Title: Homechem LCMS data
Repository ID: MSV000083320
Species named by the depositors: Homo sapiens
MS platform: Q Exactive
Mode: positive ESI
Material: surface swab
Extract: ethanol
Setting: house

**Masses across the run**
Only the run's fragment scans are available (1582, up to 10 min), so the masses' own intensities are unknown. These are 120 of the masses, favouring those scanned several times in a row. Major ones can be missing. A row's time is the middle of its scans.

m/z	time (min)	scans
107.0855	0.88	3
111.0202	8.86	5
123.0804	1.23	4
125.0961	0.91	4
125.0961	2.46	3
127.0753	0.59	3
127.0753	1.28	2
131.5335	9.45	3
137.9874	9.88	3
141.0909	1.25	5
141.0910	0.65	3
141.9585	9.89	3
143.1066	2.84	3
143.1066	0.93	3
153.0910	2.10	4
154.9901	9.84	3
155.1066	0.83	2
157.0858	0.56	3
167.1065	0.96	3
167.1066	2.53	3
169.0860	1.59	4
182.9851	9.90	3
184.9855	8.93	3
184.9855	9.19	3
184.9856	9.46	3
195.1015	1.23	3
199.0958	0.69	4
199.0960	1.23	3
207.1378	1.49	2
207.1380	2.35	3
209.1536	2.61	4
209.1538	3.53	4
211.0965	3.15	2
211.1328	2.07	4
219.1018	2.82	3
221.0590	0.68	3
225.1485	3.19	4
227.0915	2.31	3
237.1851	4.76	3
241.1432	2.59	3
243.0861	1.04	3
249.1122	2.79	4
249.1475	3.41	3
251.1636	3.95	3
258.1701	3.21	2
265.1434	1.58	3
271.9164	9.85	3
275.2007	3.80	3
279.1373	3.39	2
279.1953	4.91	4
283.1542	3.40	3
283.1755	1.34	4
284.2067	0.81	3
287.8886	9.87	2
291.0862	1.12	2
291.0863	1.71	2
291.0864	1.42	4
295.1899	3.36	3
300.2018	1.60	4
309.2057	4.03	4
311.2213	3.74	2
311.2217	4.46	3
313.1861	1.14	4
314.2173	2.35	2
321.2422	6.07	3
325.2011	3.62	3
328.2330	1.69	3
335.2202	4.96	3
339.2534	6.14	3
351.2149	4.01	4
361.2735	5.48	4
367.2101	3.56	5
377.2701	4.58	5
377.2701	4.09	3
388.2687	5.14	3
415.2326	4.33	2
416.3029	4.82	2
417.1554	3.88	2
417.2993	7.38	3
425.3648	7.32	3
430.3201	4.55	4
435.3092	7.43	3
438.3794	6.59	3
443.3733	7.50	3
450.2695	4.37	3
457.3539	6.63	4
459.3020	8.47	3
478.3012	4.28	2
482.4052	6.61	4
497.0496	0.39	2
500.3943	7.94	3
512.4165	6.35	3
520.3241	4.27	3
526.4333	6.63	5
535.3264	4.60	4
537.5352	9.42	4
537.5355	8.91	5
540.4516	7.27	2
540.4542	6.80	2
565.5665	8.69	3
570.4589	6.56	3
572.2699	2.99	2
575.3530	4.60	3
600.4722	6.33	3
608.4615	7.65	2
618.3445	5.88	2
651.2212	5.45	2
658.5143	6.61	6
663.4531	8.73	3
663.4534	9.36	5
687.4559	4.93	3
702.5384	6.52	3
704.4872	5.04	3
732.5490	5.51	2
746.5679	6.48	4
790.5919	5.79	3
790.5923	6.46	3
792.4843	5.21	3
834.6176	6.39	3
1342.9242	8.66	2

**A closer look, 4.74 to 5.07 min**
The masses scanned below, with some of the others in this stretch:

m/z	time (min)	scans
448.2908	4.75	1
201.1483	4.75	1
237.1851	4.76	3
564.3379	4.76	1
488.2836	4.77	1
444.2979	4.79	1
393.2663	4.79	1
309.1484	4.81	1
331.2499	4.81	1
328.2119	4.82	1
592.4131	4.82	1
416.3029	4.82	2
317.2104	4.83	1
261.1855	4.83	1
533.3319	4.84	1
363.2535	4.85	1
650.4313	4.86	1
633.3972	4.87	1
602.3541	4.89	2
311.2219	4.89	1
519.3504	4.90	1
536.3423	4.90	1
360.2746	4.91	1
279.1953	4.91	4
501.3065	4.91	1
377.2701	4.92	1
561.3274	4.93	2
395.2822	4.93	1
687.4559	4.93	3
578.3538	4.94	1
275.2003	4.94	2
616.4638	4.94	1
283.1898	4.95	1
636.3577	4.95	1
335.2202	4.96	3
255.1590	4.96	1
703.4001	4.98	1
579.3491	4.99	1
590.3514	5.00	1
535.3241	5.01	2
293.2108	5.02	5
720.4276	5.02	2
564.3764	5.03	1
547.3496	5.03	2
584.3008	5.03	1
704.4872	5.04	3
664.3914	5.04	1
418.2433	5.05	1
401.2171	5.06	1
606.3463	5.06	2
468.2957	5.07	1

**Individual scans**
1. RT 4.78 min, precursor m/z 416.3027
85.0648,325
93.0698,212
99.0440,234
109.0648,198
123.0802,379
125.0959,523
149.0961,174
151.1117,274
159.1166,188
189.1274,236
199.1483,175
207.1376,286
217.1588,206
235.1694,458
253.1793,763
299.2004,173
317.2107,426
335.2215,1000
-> Small ions: 159.1166 C12H15+, 151.1117 C10H15O+, 149.0961 C10H13O+, 109.0648 C7H9O+, 99.0440 C5H7O2+, 93.0698 C7H9+, 85.0648 C5H9O+. No confident formula. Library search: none.

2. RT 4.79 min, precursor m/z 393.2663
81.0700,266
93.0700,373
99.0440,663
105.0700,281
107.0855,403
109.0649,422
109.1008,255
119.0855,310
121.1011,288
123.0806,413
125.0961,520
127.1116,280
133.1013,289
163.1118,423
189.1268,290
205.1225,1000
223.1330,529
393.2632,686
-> Best ion formula, uncertain: C23H37O5+.
Peak assignments: 393.2632 C23H37O5+ precursor; 223.1330 C13H19O3+; 205.1225 C13H17O2+; 189.1268 C13H17O+; 163.1118 C11H15O+; 133.1013 C10H13+; 127.1116 C8H15O+; 125.0961 C8H13O+; 123.0806 C8H11O+; 121.1011 C9H13+; 119.0855 C9H11+; 109.1008 C8H13+; 109.0649 C7H9O+; 107.0855 C8H11+; 105.0700 C8H9+; 99.0440 C5H7O2+; 93.0700 C7H9+; 81.0700 C6H9+

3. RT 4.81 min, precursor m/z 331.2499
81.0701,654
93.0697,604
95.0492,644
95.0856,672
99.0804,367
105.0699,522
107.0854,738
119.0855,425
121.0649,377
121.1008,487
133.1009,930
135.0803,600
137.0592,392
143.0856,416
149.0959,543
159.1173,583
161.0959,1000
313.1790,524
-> Small ions: 121.1008 C9H13+, 121.0649 C8H9O+, 119.0855 C9H11+, 107.0854 C8H11+, 105.0699 C8H9+, 99.0804 C6H11O+, 95.0856 C7H11+, 95.0492 C6H7O+, 93.0697 C7H9+, 81.0701 C6H9+. No confident formula. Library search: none.

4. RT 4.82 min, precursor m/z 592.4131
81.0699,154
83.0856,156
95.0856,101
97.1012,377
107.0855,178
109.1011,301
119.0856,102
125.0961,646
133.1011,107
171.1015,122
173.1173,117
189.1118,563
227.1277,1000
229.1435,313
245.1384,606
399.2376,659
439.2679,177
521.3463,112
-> Small ions: 173.1173 C9H17O3+, 133.1011 C10H13+, 125.0961 C8H13O+, 119.0856 C9H11+, 109.1011 C8H13+, 107.0855 C8H11+, 97.1012 C7H13+, 95.0856 C7H11+, 83.0856 C6H11+, 81.0699 C6H9+. No confident formula. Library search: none.

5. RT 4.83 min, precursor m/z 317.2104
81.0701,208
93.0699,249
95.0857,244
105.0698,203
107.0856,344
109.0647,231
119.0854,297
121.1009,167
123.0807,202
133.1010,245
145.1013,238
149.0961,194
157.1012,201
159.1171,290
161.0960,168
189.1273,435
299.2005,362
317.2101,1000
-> Ion formula C18H30NaO3+; adduct and structure open. Another ion of the same compound would help confirm this.
Peak assignments: 317.2101 C18H30NaO3+ precursor; 189.1273 C13H17O+; 161.0960 C11H13O+; 159.1171 C12H15+; 157.1012 C12H13+; 149.0961 C10H13O+; 145.1013 C11H13+; 133.1010 C10H13+; 123.0807 C8H11O+; 121.1009 C9H13+; 119.0854 C9H11+; 109.0647 C7H9O+; 107.0856 C8H11+; 105.0698 C8H9+; 95.0857 C7H11+; 93.0699 C7H9+; 81.0701 C6H9+

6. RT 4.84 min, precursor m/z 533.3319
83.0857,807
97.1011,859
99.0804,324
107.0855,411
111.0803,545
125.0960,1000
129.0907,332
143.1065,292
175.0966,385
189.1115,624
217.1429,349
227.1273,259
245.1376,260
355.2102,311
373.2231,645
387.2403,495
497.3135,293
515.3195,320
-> Best ion formula, uncertain: C27H49O10+.
Peak assignments: 515.3195 C27H47O9+ (H2O lost); 373.2231 C19H33O7+; 355.2102 C19H31O6+; 245.1376 C12H21O5+; 227.1273 C12H19O4+; 217.1429 C11H21O4+; 189.1115 C9H17O4+; 175.0966 C8H15O4+; 143.1065 C8H15O2+; 129.0907 C7H13O2+; 125.0960 C8H13O+; 111.0803 C7H11O+; 107.0855 C8H11+; 99.0804 C6H11O+; 97.1011 C7H13+; 83.0857 C6H11+

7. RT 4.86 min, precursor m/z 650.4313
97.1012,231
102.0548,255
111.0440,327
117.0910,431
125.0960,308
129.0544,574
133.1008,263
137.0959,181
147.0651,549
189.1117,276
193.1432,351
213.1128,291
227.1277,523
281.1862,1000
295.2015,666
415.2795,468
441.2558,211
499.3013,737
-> Small ions: 133.1008 C10H13+, 125.0960 C8H13O+, 117.0910 C6H13O2+, 111.0440 C6H7O2+, 102.0548 C4H8NO2+, 97.1012 C7H13+. No confident formula. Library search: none.

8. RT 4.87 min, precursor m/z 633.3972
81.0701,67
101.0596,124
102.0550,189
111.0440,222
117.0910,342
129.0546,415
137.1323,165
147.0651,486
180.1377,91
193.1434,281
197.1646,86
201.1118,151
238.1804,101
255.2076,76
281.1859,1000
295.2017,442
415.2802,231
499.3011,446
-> Small ions: 137.1323 C10H17+, 129.0546 C6H9O3+, 117.0910 C6H13O2+, 111.0440 C6H7O2+, 102.0550 C4H8NO2+, 101.0596 C5H9O2+, 81.0701 C6H9+. No confident formula. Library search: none.

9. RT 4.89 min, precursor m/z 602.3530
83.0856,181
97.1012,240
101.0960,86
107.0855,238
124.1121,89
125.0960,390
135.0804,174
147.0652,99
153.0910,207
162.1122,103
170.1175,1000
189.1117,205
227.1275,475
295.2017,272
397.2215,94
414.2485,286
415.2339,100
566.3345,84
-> Best ion formula, uncertain: C30H52NO11+.
Peak assignments: 566.3345 C30H48NO9+ (2 H2O lost); 415.2339 C21H35O8+; 414.2485 C21H36NO7+; 397.2215 C21H33O7+; 227.1275 C12H19O4+; 189.1117 C9H17O4+; 170.1175 C9H16NO2+; 162.1122 C7H16NO3+; 153.0910 C9H13O2+; 147.0652 C6H11O4+; 135.0804 C9H11O+; 125.0960 C8H13O+; 124.1121 C8H14N+; 107.0855 C8H11+; 101.0960 C6H13O+; 97.1012 C7H13+; 83.0856 C6H11+

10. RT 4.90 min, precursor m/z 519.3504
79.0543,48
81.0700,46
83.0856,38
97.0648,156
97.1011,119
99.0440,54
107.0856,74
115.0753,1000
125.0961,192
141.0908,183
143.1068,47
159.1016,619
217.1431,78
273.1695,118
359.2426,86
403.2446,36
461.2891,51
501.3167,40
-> Best ion formula, uncertain: C27H51O9+.
Peak assignments: 359.2426 C19H35O6+; 273.1695 C14H25O5+; 217.1431 C11H21O4+; 159.1016 C8H15O3+; 143.1068 C8H15O2+; 141.0908 C8H13O2+; 125.0961 C8H13O+; 115.0753 C6H11O2+; 107.0856 C8H11+; 99.0440 C5H7O2+; 97.1011 C7H13+; 97.0648 C6H9O+; 81.0700 C6H9+; 79.0543 C6H7+

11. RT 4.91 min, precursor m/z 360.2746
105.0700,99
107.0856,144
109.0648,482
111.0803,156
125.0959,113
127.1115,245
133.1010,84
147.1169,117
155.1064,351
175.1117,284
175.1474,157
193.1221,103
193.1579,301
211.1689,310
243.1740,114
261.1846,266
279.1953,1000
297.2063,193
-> Best ion formula, uncertain: C19H38NO5+. The call may need more than this one scan.
Peak assignments: 297.2063 C17H29O4+; 279.1953 C17H27O3+; 261.1846 C17H25O2+; 243.1740 C17H23O+; 211.1689 C13H23O2+; 193.1579 C13H21O+; 193.1221 C12H17O2+; 175.1474 C13H19+; 175.1117 C12H15O+; 155.1064 C9H15O2+; 147.1169 C11H15+; 133.1010 C10H13+; 127.1115 C8H15O+; 125.0959 C8H13O+; 111.0803 C7H11O+; 109.0648 C7H9O+; 107.0856 C8H11+; 105.0700 C8H9+

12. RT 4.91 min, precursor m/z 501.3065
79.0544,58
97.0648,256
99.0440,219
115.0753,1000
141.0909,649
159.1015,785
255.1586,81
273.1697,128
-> Candidate ion formulas, none certain: C26H45O9+ 0.76; C27H49O4S2+ 0.10; C27H41N4O5+ 0.08. Under C26H45O9+: assigned product ions: 273.1697 C14H25O5+, 255.1586 C14H23O4+, 159.1015 C8H15O3+, 141.0909 C8H13O2+, 115.0753 C6H11O2+, 99.0440 C5H7O2+, 97.0648 C6H9O+, 79.0544 C6H7+. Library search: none.

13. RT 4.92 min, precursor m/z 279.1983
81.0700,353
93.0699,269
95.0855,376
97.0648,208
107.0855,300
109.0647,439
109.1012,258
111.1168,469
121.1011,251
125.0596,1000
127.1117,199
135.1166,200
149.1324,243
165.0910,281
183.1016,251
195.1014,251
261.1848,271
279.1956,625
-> Best ion formula, uncertain: C17H27O3+.
Peak assignments: 279.1956 C17H27O3+ precursor; 261.1848 C17H25O2+ (H2O lost); 195.1014 C11H15O3+ (C6H12 lost); 183.1016 C10H15O3+ (C7H12 lost); 165.0910 C10H13O2+; 149.1324 C11H17+; 135.1166 C10H15+; 127.1117 C8H15O+; 125.0596 C7H9O2+; 121.1011 C9H13+; 111.1168 C8H15+; 109.1012 C8H13+; 109.0647 C7H9O+; 107.0855 C8H11+; 97.0648 C6H9O+; 95.0855 C7H11+; 93.0699 C7H9+; 81.0700 C6H9+

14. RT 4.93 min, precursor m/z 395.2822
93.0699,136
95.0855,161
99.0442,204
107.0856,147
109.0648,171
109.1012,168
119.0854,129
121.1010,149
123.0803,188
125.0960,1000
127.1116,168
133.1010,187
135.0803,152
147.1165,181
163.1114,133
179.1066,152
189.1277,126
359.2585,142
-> Small ions: 147.1165 C11H15+, 135.0803 C9H11O+, 133.1010 C10H13+, 125.0960 C8H13O+, 123.0803 C8H11O+, 121.1010 C9H13+, 119.0854 C9H11+, 109.1012 C8H13+, 109.0648 C7H9O+, 107.0856 C8H11+, 99.0442 C5H7O2+, 95.0855 C7H11+, 93.0699 C7H9+. Candidate ion formulas, none certain: C20H43O5S+ 0.21; C22H40N2O2P+ 0.12. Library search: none.

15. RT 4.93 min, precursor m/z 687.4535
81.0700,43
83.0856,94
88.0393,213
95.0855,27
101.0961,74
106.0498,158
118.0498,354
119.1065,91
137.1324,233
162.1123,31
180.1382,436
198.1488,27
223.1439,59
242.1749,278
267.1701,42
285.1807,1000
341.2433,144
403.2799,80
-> C34H63N4O10+; most likely C34H62N4O10 as [M+H]+. No structure assigned. Class: Carboxylic acids and derivatives.
Peak assignments: 403.2799 C20H39N2O6+; 341.2433 C18H33N2O4+; 285.1807 C14H25N2O4+; 267.1701 C14H23N2O3+; 242.1749 C13H24NO3+; 223.1439 C12H19N2O2+; 180.1382 C11H18NO+; 137.1324 C10H17+; 119.1065 C6H15O2+; 118.0498 C4H8NO3+; 106.0498 C3H8NO3+; 101.0961 C6H13O+; 88.0393 C3H6NO2+; 83.0856 C6H11+; 81.0700 C6H9+
Candidates for C34H62N4O10 [M+H]+, with the chance of each: CC1(C)CC(NC(=O)OCCCCCCOC(=O)NC2CC(C)(C)CC(C)(CNC(=O)OCCO)C2)CC(C)(CNC(=O)OCCO)C1 (in silico): 15%; CC1(C)CC(NC(=O)OCCO)CC(C)(CNC(=O)OCCCCCCOC(=O)NCC2(C)CC(NC(=O)OCCO)CC(C)(C)C2)C1 (in silico): 3%; none of these: 82%

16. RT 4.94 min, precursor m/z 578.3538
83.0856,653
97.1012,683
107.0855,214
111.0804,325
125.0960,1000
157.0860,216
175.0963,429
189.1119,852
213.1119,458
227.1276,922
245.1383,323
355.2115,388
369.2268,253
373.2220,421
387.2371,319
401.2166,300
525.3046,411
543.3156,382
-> Best ion formula, uncertain: C28H52NO11+.
Peak assignments: 543.3156 C28H47O10+ (H2O + NH3 lost); 525.3046 C28H45O9+ (2 H2O + NH3 lost); 401.2166 C20H33O8+; 387.2371 C20H35O7+; 373.2220 C19H33O7+; 369.2268 C20H33O6+; 355.2115 C19H31O6+; 245.1383 C12H21O5+; 227.1276 C12H19O4+; 213.1119 C11H17O4+; 189.1119 C9H17O4+; 175.0963 C8H15O4+; 157.0860 C8H13O3+; 125.0960 C8H13O+; 111.0804 C7H11O+; 107.0855 C8H11+; 97.1012 C7H13+; 83.0856 C6H11+

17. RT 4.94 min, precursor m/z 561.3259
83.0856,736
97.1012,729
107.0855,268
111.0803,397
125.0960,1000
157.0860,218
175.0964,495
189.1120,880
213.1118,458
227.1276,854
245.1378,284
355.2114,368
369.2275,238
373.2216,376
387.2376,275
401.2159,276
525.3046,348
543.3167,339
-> Best ion formula, uncertain: C28H49O11+.
Peak assignments: 543.3167 C28H47O10+ (H2O lost); 525.3046 C28H45O9+ (2 H2O lost); 401.2159 C20H33O8+; 387.2376 C20H35O7+; 373.2216 C19H33O7+; 369.2275 C20H33O6+; 355.2114 C19H31O6+; 245.1378 C12H21O5+; 227.1276 C12H19O4+; 213.1118 C11H17O4+; 189.1120 C9H17O4+; 175.0964 C8H15O4+; 157.0860 C8H13O3+; 125.0960 C8H13O+; 111.0803 C7H11O+; 107.0855 C8H11+; 97.1012 C7H13+; 83.0856 C6H11+

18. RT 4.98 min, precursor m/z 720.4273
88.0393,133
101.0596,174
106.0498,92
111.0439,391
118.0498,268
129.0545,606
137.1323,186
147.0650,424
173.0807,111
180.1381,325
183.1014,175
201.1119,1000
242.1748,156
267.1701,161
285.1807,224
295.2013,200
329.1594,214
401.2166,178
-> Best ion formula, uncertain: C34H62N3O13+.
Peak assignments: 401.2166 C20H33O8+; 329.1594 C16H25O7+; 295.2013 C16H27N2O3+; 285.1807 C14H25N2O4+; 267.1701 C14H23N2O3+; 242.1748 C13H24NO3+; 201.1119 C10H17O4+; 183.1014 C10H15O3+; 180.1381 C11H18NO+; 173.0807 C8H13O4+; 147.0650 C6H11O4+; 137.1323 C10H17+; 129.0545 C6H9O3+; 118.0498 C4H8NO3+; 111.0439 C6H7O2+; 106.0498 C3H8NO3+; 101.0596 C5H9O2+; 88.0393 C3H6NO2+

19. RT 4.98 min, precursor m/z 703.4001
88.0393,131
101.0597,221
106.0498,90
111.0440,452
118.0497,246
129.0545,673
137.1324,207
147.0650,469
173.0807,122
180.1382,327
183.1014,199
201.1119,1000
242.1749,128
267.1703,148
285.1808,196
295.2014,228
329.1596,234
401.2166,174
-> Small ions: 137.1324 C10H17+, 118.0497 C4H8NO3+, 111.0440 C6H7O2+, 106.0498 C3H8NO3+, 101.0597 C5H9O2+, 88.0393 C3H6NO2+. Candidate ion formulas, none certain: C34H59N2O13+ 0.33. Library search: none.

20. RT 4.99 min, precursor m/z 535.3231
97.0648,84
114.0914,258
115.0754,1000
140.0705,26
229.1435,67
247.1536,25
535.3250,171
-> Best ion formula, uncertain: C30H47O8+. This scan alone may not settle the call.
Peak assignments: 535.3250 C30H47O8+ precursor; 229.1435 C12H21O4+; 115.0754 C6H11O2+; 97.0648 C6H9O+

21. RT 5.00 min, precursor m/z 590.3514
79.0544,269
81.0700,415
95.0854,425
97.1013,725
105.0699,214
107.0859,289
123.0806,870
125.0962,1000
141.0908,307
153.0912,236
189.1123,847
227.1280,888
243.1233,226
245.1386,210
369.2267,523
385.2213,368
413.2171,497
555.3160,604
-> Best ion formula, uncertain: C29H52NO11+.
Peak assignments: 555.3160 C29H47O10+ (H2O + NH3 lost); 413.2171 C21H33O8+; 385.2213 C20H33O7+; 369.2267 C20H33O6+; 245.1386 C12H21O5+; 243.1233 C12H19O5+; 227.1280 C12H19O4+; 189.1123 C9H17O4+; 153.0912 C9H13O2+; 141.0908 C8H13O2+; 125.0962 C8H13O+; 123.0806 C8H11O+; 107.0859 C8H11+; 105.0699 C8H9+; 97.1013 C7H13+; 95.0854 C7H11+; 81.0700 C6H9+; 79.0544 C6H7+

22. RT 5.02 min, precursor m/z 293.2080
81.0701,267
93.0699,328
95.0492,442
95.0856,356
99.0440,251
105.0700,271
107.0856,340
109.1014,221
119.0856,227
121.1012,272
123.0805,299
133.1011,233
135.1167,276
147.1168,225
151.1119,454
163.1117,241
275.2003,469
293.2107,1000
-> Small ions: 109.1014 C8H13+, 99.0440 C5H7O2+, 95.0856 C7H11+, 93.0699 C7H9+, 81.0701 C6H9+. No confident formula. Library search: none.

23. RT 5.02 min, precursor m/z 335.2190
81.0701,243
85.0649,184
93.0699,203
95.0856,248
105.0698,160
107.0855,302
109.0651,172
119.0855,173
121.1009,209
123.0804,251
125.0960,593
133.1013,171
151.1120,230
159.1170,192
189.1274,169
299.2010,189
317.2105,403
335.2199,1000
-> Best ion formula, uncertain: C18H32NaO4+. Another ion of the same compound would help confirm this.
Peak assignments: 335.2199 C18H32NaO4+ precursor; 159.1170 C12H15+; 151.1120 C10H15O+; 133.1013 C10H13+; 125.0960 C8H13O+; 123.0804 C8H11O+; 121.1009 C9H13+; 119.0855 C9H11+; 109.0651 C7H9O+; 107.0855 C8H11+; 105.0698 C8H9+; 95.0856 C7H11+; 93.0699 C7H9+; 85.0649 C5H9O+; 81.0701 C6H9+

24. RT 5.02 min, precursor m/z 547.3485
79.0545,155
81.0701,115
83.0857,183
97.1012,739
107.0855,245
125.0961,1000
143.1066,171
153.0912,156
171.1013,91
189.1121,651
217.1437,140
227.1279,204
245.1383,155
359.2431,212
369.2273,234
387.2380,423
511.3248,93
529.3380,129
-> C28H51O10+; most likely C28H50O10 as [M+H]+. No structure assigned.
Peak assignments: 529.3380 C28H49O9+ (H2O lost); 511.3248 C28H47O8+ (2 H2O lost); 387.2380 C20H35O7+; 369.2273 C20H33O6+; 359.2431 C19H35O6+; 245.1383 C12H21O5+; 227.1279 C12H19O4+; 217.1437 C11H21O4+; 189.1121 C9H17O4+; 171.1013 C9H15O3+; 153.0912 C9H13O2+; 143.1066 C8H15O2+; 125.0961 C8H13O+; 107.0855 C8H11+; 97.1012 C7H13+; 83.0857 C6H11+; 81.0701 C6H9+; 79.0545 C6H7+

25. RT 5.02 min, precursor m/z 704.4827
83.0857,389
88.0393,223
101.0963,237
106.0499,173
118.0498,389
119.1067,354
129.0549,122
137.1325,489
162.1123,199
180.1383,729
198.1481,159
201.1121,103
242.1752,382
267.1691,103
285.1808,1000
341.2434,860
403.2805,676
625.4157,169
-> Small ions: 137.1325 C10H17+, 129.0549 C6H9O3+, 119.1067 C6H15O2+, 118.0498 C4H8NO3+, 106.0499 C3H8NO3+, 101.0963 C6H13O+, 88.0393 C3H6NO2+, 83.0857 C6H11+. No confident formula. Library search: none.

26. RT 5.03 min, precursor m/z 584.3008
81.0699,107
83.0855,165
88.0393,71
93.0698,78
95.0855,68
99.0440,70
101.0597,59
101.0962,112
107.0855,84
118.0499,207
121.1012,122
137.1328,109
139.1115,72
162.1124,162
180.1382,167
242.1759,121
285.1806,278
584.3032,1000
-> Small ions: 162.1124 C7H16NO3+, 137.1328 C10H17+, 121.1012 C9H13+, 118.0499 C4H8NO3+, 107.0855 C8H11+, 101.0962 C6H13O+, 101.0597 C5H9O2+, 99.0440 C5H7O2+, 95.0855 C7H11+, 93.0698 C7H9+, 88.0393 C3H6NO2+, 83.0855 C6H11+, 81.0699 C6H9+. No confident formula. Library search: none.

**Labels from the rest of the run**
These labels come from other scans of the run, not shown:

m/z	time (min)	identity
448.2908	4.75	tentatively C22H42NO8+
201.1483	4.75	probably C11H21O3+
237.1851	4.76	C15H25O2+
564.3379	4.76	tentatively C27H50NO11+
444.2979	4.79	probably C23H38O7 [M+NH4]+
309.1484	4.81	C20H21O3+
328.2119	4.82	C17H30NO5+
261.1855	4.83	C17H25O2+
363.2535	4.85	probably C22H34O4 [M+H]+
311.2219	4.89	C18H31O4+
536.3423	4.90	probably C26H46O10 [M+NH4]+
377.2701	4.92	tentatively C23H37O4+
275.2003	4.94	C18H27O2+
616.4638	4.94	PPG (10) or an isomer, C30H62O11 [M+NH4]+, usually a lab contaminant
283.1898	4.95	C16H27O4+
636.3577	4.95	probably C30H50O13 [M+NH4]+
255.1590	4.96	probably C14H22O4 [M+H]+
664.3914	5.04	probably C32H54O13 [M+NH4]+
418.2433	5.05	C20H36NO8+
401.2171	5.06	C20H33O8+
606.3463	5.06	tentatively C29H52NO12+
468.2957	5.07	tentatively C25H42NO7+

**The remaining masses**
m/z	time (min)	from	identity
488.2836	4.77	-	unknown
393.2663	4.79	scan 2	tentatively C23H37O5+
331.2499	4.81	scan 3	unknown
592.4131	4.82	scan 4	unknown
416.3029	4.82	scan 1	unknown
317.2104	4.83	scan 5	probably C18H30NaO3+
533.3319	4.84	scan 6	tentatively C27H49O10+
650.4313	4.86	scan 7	unknown
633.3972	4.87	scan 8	unknown
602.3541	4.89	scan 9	tentatively C30H52NO11+
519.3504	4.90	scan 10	tentatively C27H51O9+
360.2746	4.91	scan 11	tentatively C19H38NO5+
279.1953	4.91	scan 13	tentatively C17H27O3+
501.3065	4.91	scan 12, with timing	probably [M+H-H2O]+ of the molecule that gives 536.3423 (C26H46O10)
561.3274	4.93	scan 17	tentatively C28H49O11+
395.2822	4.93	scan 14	unknown
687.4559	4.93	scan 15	probably C34H62N4O10 [M+H]+
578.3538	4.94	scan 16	tentatively C28H52NO11+
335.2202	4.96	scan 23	tentatively C18H32NaO4+
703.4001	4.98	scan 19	unknown
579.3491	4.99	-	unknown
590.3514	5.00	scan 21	tentatively C29H52NO11+
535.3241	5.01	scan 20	tentatively C30H47O8+
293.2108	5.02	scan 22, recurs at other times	unknown (perhaps background, or a peak's tail)
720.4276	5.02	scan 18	tentatively C34H62N3O13+
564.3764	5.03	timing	probably [M+NH4]+ of the molecule that gives 547.3496 (C28H50O10)
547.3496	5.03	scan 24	probably C28H50O10 [M+H]+
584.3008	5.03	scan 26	unknown
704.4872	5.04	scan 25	unknown

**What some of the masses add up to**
- At 4.90 min, 2 masses probably come from one molecule, C26H46O10: 536.3423 [M+NH4]+ and 501.3065 [M+H-H2O]+.
- At 5.03 min, 2 masses probably come from one molecule, C28H50O10: 547.3496 [M+H]+ and 564.3764 [M+NH4]+.